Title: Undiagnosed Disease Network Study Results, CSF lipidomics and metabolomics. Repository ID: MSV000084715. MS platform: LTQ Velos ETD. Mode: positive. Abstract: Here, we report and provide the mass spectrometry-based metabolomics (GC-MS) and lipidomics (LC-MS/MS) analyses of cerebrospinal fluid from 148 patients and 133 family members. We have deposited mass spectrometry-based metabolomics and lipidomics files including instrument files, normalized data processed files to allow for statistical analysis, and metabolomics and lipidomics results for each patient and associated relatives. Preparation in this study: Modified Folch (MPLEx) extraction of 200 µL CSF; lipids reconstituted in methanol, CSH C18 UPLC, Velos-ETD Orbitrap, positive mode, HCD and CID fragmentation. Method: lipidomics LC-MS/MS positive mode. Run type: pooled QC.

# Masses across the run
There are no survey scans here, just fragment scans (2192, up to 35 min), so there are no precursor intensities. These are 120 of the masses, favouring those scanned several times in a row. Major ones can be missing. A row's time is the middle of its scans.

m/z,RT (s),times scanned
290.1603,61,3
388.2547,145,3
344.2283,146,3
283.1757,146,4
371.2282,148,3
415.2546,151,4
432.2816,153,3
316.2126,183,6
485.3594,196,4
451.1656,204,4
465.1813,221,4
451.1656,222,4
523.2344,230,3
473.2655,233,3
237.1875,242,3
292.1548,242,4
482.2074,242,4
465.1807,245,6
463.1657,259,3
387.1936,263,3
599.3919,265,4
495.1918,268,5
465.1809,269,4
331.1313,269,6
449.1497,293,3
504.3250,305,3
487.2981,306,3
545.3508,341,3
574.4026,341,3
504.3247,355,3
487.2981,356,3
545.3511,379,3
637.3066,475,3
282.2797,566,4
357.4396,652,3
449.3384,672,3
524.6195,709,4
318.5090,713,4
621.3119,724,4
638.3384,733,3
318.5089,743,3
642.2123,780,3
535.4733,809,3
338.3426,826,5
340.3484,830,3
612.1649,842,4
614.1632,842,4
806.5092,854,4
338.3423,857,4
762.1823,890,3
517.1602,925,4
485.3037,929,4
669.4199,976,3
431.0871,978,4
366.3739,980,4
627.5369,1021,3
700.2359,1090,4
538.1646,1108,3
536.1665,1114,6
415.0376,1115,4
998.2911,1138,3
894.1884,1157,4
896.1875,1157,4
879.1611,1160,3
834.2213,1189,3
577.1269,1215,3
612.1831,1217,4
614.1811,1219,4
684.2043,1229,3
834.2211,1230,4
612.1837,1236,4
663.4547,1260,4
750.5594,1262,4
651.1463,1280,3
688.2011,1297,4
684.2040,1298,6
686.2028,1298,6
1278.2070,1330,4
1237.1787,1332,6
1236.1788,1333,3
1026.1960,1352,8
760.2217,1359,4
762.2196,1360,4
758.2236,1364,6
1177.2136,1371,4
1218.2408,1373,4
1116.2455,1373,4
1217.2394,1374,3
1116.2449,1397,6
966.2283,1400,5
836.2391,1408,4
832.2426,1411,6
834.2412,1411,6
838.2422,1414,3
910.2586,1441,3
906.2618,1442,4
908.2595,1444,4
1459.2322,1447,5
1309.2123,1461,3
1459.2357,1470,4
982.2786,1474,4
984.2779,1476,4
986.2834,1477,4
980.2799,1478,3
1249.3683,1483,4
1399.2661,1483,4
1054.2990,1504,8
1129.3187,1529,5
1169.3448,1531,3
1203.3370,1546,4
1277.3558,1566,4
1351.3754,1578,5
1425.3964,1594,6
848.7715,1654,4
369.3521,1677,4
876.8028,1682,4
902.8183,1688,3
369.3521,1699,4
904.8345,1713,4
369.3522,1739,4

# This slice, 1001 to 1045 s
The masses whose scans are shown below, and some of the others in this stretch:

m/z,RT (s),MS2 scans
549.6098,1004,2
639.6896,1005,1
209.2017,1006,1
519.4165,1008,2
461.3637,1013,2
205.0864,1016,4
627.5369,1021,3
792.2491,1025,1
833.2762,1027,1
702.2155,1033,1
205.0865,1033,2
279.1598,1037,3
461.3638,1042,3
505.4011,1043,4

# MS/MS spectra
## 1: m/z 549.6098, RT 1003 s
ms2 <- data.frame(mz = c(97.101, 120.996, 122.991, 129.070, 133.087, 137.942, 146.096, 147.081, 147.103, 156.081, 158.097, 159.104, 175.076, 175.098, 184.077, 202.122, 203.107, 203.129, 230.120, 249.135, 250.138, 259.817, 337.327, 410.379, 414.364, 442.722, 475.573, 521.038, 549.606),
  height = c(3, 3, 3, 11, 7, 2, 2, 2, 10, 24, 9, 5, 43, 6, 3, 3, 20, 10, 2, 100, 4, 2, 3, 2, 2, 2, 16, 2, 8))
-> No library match. No confident formula. Low-mass fragments fit 158.097 C11H12N+, 156.081 C11H10N+, 133.087 C6H13O3+, 129.070 C10H9+.

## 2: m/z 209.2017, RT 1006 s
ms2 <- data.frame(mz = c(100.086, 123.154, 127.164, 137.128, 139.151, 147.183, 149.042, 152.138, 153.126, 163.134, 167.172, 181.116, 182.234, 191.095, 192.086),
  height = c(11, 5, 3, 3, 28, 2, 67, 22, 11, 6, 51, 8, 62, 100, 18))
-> The ion is C13H25N2+. A better scan would help confirm this. Some main peaks are unassigned, so the spectrum may be mixed.

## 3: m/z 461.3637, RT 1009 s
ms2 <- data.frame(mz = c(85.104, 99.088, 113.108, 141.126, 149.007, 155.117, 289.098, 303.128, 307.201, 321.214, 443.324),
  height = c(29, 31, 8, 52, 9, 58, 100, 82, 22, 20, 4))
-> Tentative composition C29H49O4+. A better scan would help confirm this. Some main peaks are unassigned, so the spectrum may be mixed.

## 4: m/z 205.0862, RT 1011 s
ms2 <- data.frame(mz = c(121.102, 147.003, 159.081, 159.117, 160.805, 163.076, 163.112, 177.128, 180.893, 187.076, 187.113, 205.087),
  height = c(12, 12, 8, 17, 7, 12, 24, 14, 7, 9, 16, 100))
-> Tentative composition C12H13O3+. A better scan would help confirm this.

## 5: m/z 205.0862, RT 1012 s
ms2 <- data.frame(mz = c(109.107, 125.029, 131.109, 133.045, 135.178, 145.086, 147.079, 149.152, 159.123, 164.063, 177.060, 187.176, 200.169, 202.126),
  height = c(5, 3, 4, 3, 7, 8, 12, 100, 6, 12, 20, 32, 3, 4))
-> Tentative composition C12H13O3+. A better scan would help confirm this. Some main peaks are unassigned, so the spectrum may be mixed.

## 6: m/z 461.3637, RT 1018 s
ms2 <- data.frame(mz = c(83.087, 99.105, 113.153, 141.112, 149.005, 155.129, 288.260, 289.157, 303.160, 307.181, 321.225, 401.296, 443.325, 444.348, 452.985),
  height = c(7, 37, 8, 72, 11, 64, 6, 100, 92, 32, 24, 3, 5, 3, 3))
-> Tentative composition C29H49O4+. A better scan would help confirm this. Some main peaks are unassigned, so the spectrum may be mixed.

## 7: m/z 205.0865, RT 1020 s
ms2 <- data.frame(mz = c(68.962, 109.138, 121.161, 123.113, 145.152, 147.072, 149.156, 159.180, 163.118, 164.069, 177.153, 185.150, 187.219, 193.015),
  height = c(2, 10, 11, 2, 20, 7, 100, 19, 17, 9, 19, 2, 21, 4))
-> Tentative composition C12H13O3+. A better scan would help confirm this. Some main peaks are unassigned, so the spectrum may be mixed.

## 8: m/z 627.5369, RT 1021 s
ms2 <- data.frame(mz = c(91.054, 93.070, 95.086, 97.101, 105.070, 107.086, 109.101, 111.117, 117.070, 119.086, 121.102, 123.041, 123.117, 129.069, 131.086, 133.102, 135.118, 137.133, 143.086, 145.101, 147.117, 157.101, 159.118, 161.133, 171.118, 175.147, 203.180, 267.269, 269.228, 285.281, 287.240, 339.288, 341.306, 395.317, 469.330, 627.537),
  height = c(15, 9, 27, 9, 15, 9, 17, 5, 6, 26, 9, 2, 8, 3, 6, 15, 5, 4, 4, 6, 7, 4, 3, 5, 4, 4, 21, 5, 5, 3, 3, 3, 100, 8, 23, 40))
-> Tentative composition C41H71O4+.
Annotated peaks: m/z 91.054 C7H7+; m/z 93.070 C7H9+; m/z 95.086 C7H11+; m/z 97.101 C7H13+; m/z 105.070 C8H9+; m/z 107.086 C8H11+; m/z 109.101 C8H13+; m/z 111.117 C8H15+; m/z 117.070 C9H9+; m/z 119.086 C9H11+; m/z 121.102 C9H13+; m/z 123.117 C9H15+; m/z 131.086 C10H11+; m/z 133.102 C10H13+; m/z 135.118 C10H15+; m/z 145.101 C11H13+; m/z 147.117 C11H15+; m/z 157.101 C12H13+; m/z 161.133 C12H17+; m/z 203.180 C15H23+; m/z 267.269 C18H35O+; m/z 269.228 C20H29+; m/z 341.306 C21H41O3+; m/z 395.317 C24H43O4+; m/z 627.537 C41H71O4+ (precursor)

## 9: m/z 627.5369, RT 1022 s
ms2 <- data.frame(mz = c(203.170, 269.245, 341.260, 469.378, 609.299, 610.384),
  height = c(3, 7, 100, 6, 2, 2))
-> The ion is C41H71O4+. A better scan would help confirm this. Some main peaks are unassigned, so the spectrum may be mixed.

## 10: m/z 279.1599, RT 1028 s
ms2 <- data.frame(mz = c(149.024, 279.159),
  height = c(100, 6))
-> Likely formula C16H22O4 ([M+H]+, ion C16H23O4+). Confidence 0.77.
Possible structures for C16H22O4 [M+H]+ (probability): Dibutyl phthalate, CCCCOC(=O)c1ccccc1C(=O)OCCCC, p=27%; Diisobutyl phthalate, CC(C)COC(=O)c1ccccc1C(=O)OCC(C)C, p=7%; Octyl hydrogen phthalate, CCCCCCCCOC(=O)c1ccccc1C(=O)O, p=6%; not listed, p=60%
Annotated peaks: m/z 149.024 C8H5O3+; m/z 279.159 C16H23O4+ (precursor)

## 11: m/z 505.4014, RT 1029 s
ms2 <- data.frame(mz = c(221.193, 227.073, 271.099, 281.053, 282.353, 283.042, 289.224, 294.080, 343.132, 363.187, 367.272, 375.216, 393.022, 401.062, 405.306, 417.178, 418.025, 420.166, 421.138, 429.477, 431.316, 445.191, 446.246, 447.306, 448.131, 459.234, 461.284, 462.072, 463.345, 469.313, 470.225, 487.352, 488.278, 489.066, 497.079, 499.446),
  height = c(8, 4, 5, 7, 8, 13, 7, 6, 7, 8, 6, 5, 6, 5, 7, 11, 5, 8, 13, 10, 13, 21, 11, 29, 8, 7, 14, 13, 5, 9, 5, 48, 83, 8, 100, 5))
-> Tentative composition C30H53N2O4+. A better scan would help confirm this. Some main peaks are unassigned, so the spectrum may be mixed.

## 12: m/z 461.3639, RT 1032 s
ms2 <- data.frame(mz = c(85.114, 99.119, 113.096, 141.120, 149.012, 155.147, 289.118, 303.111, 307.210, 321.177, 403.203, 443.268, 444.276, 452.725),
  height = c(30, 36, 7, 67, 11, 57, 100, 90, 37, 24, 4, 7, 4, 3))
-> Tentative composition C29H49O4+. A better scan would help confirm this. Some main peaks are unassigned, so the spectrum may be mixed.

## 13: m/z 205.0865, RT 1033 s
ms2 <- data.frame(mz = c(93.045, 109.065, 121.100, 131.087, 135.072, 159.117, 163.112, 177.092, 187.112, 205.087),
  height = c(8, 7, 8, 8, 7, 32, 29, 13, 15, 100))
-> Tentative composition C12H13O3+. A better scan would help confirm this.

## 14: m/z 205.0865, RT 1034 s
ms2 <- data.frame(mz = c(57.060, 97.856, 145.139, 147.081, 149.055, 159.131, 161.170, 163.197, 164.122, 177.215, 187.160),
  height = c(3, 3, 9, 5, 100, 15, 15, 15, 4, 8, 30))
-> Tentative composition C12H13O3+. A better scan would help confirm this. Some main peaks are unassigned, so the spectrum may be mixed.

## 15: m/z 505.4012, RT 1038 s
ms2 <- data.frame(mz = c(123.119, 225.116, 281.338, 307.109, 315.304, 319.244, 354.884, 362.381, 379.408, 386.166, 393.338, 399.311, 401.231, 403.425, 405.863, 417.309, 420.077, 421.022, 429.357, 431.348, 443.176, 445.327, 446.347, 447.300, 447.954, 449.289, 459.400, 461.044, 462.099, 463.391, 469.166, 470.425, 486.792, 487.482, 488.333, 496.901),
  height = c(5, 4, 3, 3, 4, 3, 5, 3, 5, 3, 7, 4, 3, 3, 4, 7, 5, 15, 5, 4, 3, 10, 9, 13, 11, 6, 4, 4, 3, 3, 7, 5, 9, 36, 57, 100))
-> Tentative composition C30H53N2O4+. A better scan would help confirm this.

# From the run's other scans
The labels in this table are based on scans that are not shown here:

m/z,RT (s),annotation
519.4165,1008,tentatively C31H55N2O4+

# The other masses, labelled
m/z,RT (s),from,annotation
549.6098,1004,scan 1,unlabelled
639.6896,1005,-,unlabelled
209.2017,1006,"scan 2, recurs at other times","probably C13H25N2+ (the spectrum may be mixed) (perhaps background, or a peak's tail)"
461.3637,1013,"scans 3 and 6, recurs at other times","tentatively C29H49O4+ (the spectrum may be mixed) (perhaps background, or a peak's tail)"
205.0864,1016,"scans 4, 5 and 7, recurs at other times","tentatively C12H13O3+ (perhaps background, or a peak's tail)"
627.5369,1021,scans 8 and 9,tentatively C41H71O4+
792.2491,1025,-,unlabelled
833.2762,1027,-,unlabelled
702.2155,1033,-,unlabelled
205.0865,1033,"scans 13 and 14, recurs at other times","tentatively C12H13O3+ (perhaps background, or a peak's tail)"
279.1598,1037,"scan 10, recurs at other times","probably C16H22O4 [M+H]+ (perhaps background, or a peak's tail)"
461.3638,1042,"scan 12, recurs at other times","tentatively C29H49O4+ (the spectrum may be mixed) (perhaps background, or a peak's tail)"
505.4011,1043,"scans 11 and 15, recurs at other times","tentatively C30H53N2O4+ (the spectrum may be mixed) (perhaps background, or a peak's tail)"